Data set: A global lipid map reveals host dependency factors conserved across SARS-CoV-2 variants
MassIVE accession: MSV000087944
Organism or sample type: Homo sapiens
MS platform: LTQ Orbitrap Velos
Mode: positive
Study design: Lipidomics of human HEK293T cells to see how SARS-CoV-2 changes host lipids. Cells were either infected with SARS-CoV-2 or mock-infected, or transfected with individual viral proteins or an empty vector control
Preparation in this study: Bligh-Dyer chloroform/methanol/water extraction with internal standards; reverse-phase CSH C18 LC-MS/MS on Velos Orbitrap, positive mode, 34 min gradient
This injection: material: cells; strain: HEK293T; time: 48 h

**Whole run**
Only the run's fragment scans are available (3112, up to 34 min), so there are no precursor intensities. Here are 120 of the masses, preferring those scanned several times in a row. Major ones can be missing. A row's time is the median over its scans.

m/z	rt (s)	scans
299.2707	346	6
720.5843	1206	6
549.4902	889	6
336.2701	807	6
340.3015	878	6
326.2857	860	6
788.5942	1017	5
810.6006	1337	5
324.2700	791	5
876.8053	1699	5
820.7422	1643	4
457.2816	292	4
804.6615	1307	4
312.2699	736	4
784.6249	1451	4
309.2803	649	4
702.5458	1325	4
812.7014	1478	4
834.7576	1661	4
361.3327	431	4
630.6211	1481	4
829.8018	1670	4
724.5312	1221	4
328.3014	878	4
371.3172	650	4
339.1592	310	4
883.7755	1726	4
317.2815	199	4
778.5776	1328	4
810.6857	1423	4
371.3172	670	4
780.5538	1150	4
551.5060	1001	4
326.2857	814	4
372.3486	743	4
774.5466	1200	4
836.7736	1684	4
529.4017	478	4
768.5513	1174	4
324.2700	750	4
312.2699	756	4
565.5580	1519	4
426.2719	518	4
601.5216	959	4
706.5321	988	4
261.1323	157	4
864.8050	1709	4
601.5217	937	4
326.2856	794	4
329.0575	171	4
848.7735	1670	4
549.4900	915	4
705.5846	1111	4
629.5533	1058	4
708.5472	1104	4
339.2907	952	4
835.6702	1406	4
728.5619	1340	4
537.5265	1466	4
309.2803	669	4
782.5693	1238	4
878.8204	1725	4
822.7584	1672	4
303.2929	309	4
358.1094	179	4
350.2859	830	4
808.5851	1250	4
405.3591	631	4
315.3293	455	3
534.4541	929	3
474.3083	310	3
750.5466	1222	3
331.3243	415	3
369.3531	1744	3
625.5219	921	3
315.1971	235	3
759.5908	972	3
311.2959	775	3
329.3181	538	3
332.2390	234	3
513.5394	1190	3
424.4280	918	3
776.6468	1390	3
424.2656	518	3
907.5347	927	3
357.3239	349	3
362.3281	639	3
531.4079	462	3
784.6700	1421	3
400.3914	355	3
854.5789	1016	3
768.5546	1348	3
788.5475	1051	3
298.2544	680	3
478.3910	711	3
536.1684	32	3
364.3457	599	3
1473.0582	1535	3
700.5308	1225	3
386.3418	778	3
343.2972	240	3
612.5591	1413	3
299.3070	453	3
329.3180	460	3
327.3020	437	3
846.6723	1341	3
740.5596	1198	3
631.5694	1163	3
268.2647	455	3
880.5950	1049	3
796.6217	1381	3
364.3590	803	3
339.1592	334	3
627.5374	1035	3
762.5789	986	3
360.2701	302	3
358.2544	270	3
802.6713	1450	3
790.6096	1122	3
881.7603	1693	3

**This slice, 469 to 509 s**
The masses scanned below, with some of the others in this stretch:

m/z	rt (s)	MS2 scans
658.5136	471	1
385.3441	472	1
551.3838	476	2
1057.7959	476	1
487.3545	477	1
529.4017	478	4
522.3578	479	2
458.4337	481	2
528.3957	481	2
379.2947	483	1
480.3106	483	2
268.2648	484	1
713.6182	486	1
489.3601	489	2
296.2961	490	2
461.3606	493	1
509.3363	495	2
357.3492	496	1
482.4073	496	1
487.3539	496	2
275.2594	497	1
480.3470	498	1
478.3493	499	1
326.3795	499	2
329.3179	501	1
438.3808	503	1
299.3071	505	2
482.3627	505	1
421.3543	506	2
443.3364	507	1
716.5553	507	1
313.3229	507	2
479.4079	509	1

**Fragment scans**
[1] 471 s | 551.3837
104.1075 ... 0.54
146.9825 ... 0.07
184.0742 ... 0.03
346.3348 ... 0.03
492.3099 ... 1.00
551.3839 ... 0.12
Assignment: Best ion formula, uncertain: C32H52N2NaO4+. Another ion of the same compound would help confirm this.
Assigned peaks:
104.1075 C5H14NO+
492.3099 C29H43NNaO4+ (loss of C3H9N)
551.3839 C32H52N2NaO4+ (precursor)

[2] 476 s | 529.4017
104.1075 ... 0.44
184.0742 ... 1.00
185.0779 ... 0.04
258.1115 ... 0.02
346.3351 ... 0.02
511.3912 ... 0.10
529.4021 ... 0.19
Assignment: Tentative formulas, best first: C32H53N2O4+, score 0.82; C25H58N2O7P+, score 0.15. Under C32H53N2O4+: peaks explained: 511.3912 C32H51N2O3+, 104.1075 C5H14NO+.

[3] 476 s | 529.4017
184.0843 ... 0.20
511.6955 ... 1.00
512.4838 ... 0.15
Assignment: Best ion formula, uncertain: C32H53N2O4+. This scan alone may not settle the call. Some main peaks are unassigned, so the spectrum may be mixed.

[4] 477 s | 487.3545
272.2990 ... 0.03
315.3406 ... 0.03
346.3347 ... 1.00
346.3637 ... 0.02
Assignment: Tentative formulas, best first: C29H47N2O4+, score 0.53.

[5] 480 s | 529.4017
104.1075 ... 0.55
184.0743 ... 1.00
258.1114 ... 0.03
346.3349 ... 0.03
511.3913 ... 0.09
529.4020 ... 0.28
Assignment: Tentative formulas, best first: C32H53N2O4+, score 0.85; C25H58N2O7P+, score 0.13. The first would be C32H52N2O4 as [M+H]+. Under C32H53N2O4+: fragments: 511.3913 C32H51N2O3+, 104.1075 C5H14NO+.

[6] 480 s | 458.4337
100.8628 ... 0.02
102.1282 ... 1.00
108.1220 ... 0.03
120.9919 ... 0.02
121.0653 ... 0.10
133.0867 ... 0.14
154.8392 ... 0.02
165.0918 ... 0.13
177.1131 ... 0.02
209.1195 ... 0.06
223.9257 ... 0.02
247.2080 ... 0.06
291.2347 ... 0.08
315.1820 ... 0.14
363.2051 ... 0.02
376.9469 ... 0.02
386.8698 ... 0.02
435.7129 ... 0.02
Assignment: Fragments with one fitting formula: 133.0867 C6H13O3+, 121.0653 C8H9O+, 102.1282 C6H16N+.

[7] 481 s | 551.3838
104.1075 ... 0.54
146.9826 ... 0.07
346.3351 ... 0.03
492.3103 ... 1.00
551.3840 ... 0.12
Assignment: Precursor loses C3H9N to 492.3103. Fragments with one fitting formula: 104.1075 C5H14NO+.

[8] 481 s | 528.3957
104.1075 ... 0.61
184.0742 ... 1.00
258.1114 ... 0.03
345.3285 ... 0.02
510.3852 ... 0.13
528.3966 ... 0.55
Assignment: Precursor loses H2O to 510.3852. Fragments with one fitting formula: 104.1075 C5H14NO+.

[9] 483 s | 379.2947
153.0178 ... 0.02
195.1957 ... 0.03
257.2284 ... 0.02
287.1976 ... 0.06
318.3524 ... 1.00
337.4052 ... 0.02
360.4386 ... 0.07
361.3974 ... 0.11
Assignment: Composition C20H40N2NaO3+; not identified further. Another ion of the same compound would help confirm this. Some main peaks are unassigned, so the spectrum may be mixed.

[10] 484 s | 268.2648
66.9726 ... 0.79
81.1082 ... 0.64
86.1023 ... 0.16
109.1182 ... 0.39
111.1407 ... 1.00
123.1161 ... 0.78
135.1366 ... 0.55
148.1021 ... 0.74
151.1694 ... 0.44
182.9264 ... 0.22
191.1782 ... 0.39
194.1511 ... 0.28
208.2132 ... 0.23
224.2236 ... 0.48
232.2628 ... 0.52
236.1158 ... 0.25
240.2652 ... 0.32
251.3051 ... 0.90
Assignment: Best ion formula, uncertain: C17H34NO+. This scan alone may not settle the call. Some main peaks are unassigned, so the spectrum may be mixed.

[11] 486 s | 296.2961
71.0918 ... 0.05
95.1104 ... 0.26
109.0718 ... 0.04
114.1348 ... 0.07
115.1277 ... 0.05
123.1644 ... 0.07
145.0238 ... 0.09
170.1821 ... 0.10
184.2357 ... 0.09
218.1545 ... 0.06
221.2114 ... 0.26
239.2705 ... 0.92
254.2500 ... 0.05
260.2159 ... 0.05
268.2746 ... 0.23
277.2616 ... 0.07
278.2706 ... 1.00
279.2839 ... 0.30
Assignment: Best ion formula, uncertain: C19H38NO+. This scan alone may not settle the call. Some main peaks are unassigned, so the spectrum may be mixed.

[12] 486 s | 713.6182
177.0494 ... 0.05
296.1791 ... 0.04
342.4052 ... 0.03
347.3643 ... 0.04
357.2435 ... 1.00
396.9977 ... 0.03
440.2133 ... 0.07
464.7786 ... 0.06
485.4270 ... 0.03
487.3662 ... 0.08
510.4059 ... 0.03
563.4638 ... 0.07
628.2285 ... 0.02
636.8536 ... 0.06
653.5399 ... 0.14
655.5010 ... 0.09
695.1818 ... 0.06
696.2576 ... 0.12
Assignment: Best ion formula, uncertain: C40H81N4O6+. Another ion of the same compound would help confirm this.
Assigned peaks:
357.2435 C23H33O3+

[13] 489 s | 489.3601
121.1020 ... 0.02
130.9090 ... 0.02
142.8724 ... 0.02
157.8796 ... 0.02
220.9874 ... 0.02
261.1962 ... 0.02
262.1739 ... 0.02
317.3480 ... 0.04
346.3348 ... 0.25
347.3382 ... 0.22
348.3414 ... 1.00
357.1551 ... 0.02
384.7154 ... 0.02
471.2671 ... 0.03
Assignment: Composition C30H49O5+; not identified further. This scan alone may not settle the call.
Ranked candidates for C30H48O5 [M+H]+:
bayogenin, CC1(C)CCC2(C(=O)O)CCC3(C)C(=CCC4C5(C)CC(O)C(O)C(C)(CO)C5CCC43C)C2C1, p=0.11
not listed, p=0.89

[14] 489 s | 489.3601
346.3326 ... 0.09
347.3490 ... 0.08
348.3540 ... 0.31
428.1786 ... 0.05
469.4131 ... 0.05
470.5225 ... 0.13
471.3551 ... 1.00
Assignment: Composition C30H49O5+; not identified further. This scan alone may not settle the call.

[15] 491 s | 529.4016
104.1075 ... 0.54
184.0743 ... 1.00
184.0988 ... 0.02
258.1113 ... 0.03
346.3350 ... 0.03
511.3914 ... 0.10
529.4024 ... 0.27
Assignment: Tentative formulas, best first: C32H53N2O4+, score 0.85; C25H58N2O7P+, score 0.14. The first would be C32H52N2O4 as [M+H]+. Under C32H53N2O4+: assigned product ions: 511.3914 C32H51N2O3+, 104.1075 C5H14NO+.

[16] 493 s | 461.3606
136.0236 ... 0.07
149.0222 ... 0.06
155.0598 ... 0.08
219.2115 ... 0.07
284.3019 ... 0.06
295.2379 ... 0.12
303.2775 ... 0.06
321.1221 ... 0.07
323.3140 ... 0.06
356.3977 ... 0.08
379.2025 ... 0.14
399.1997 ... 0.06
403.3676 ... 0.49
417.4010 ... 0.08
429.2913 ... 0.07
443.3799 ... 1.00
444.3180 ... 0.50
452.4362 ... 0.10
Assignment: Best ion formula, uncertain: C24H49N2O6+. Another ion of the same compound would help confirm this. Some main peaks are unassigned, so the spectrum may be mixed.

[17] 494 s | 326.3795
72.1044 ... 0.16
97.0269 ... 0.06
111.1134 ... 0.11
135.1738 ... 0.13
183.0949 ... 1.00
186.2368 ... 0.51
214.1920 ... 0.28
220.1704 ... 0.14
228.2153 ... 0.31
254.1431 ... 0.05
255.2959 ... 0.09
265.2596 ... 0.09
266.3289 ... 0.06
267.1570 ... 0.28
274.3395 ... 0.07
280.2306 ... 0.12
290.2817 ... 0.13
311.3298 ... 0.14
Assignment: Best ion formula, uncertain: C22H48N+. Some main peaks are unassigned, so the spectrum may be mixed.

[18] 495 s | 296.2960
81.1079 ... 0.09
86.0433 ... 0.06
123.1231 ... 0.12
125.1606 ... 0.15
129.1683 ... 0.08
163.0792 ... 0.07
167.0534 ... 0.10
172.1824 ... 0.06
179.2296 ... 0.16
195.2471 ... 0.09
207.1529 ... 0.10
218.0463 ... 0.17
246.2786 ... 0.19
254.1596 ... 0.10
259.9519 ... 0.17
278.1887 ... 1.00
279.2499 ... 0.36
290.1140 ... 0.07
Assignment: Best ion formula, uncertain: C19H38NO+. This scan alone may not settle the call. Some main peaks are unassigned, so the spectrum may be mixed.

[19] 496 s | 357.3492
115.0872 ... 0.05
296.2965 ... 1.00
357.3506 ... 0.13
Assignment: Likely formula C21H44N2O2 ([M+H]+, ion C21H45N2O2+).
Ranked candidates for C21H44N2O2 [M+H]+:
3-(hexadecanoylamino)-N,N-dimethylpropan-1-amine oxide, CCCCCCCCCCCCCCCC(=O)NCCC[N+](C)(C)[O-], p=0.15
N-[3-(2-hydroxyethylamino)propyl]hexadecanamide, CCCCCCCCCCCCCCCC(=O)NCCCNCCO, p=0.07
not listed, p=0.78
Assigned peaks:
115.0872 C5H11N2O+
296.2965 C19H38NO+ (loss of C2H7NO)
357.3506 C21H45N2O2+ (precursor)

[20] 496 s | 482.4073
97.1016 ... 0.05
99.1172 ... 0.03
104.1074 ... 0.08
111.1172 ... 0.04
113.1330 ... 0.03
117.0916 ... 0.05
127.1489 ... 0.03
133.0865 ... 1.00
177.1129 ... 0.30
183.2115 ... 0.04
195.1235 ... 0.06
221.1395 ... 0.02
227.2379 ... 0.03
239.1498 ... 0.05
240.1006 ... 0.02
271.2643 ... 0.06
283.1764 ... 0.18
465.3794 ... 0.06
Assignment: Likely formula C25H52O7 ([M+NH4]+, ion C25H56NO7+).
Ranked candidates for C25H52O7 [M+NH4]+:
CCCCCCCCCCCCCOCCOCCOCCOCCOCCOCCO, p=0.20
CCCCCCCCCCCC(C)OCCOCCOCCOCCOCCOCCO (in silico), p=0.08
not listed, p=0.72
Assigned peaks:
97.1016 C7H13+
111.1172 C8H15+
117.0916 C6H13O2+
195.1235 C8H19O5+
239.1498 C10H23O6+
283.1764 C12H27O7+ (loss of C13H29N)
465.3794 C25H53O7+ (loss of NH3)

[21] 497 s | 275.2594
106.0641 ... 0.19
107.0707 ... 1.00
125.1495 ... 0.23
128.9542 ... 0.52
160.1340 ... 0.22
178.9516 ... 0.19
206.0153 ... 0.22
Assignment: Best ion formula, uncertain: C16H35O3+. This scan alone may not settle the call.

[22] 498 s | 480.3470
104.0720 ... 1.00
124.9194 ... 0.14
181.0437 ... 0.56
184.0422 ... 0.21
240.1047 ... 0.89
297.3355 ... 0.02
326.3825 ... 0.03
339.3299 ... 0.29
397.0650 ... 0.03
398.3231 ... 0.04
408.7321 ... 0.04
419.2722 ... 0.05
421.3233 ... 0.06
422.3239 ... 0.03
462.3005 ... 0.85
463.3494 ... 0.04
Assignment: Best ion formula, uncertain: C24H51NO6P+.

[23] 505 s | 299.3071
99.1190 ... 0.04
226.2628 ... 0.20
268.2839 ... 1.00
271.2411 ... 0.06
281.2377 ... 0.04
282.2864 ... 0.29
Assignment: Best ion formula, uncertain: C18H39N2O+. Some main peaks are unassigned, so the spectrum may be mixed.

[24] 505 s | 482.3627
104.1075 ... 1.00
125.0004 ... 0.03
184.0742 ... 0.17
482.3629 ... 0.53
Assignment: Probably LPC O-16:0, C24H52NO6P, as [M+H]+.
Assigned peaks:
104.1075 C5H14NO+
184.0742 C5H15NO4P+
482.3629 C24H53NO6P+ (precursor)

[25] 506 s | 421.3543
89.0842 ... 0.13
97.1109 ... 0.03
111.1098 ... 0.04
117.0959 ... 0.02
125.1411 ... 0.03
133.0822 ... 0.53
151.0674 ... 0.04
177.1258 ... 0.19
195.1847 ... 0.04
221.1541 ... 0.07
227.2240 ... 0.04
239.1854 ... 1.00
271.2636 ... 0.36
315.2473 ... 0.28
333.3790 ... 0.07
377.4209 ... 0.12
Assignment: Composition C23H49O6+; not identified further. This scan alone may not settle the call.

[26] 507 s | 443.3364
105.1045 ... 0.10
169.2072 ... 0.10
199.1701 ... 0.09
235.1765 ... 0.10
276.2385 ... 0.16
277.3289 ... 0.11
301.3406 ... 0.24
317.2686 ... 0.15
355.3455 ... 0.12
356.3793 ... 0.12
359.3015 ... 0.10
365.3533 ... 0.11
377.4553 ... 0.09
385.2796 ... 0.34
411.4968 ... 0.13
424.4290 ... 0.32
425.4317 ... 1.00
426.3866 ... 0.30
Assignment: Composition C23H48NaO6+; not identified further. Another ion of the same compound would help confirm this. Some main peaks are unassigned, so the spectrum may be mixed.

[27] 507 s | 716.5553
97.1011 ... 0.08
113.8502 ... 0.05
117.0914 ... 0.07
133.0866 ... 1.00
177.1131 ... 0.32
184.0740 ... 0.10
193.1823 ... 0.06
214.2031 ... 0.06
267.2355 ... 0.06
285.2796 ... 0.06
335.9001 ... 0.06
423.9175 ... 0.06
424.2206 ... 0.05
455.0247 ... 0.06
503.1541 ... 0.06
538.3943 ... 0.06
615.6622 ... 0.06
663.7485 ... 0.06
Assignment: Best ion formula, uncertain: C36H78NO12+. This spectrum alone may not be enough to confirm it.
Ranked candidates for C36H74O12 [M+NH4]+:
CCCCCCCCCCCCCCOCCOCCOCCOCCOCCOCCOCCOCCOCCOCCOCCO, p=0.28
not listed, p=0.72
Assigned peaks:
97.1011 C7H13+
117.0914 C6H13O2+
133.0866 C6H13O3+
177.1131 C8H17O4+
285.2796 C18H37O2+

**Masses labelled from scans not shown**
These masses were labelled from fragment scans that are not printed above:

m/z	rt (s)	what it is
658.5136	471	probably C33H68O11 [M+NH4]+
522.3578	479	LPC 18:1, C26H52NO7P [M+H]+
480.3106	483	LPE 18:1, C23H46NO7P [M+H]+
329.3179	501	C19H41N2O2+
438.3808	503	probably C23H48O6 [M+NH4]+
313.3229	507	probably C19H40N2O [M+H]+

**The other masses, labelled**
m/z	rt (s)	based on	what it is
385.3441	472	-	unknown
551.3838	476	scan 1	tentatively C32H52N2NaO4+
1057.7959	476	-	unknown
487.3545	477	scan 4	unknown
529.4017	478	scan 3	tentatively C32H53N2O4+ (the spectrum may be mixed)
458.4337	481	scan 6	unknown
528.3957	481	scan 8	unknown
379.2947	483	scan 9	probably C20H40N2NaO3+ (the spectrum may be mixed)
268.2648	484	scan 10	tentatively C17H34NO+ (the spectrum may be mixed)
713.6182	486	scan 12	tentatively C40H81N4O6+
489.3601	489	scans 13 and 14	probably C30H49O5+
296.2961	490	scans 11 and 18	tentatively C19H38NO+ (the spectrum may be mixed)
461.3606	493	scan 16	tentatively C24H49N2O6+ (the spectrum may be mixed)
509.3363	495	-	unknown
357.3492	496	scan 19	probably C21H44N2O2 [M+H]+
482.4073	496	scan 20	probably C25H52O7 [M+NH4]+
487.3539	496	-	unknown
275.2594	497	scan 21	tentatively C16H35O3+
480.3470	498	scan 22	tentatively C24H51NO6P+
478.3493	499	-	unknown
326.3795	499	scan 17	tentatively C22H48N+ (the spectrum may be mixed)
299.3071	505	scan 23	tentatively C18H39N2O+ (the spectrum may be mixed)
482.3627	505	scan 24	likely LPC O-16:0, C24H52NO6P [M+H]+
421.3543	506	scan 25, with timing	probably [M+H]+ of the molecule that gives 438.3808 (C23H48O6)
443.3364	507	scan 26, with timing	probably [M+Na]+ of the molecule that gives 438.3808 (C23H48O6)
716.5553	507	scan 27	tentatively C36H78NO12+
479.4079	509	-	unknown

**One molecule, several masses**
- At 503 s, 3 masses probably come from one molecule, C23H48O6: 438.3808 [M+NH4]+, 421.3543 [M+H]+ and 443.3364 [M+Na]+.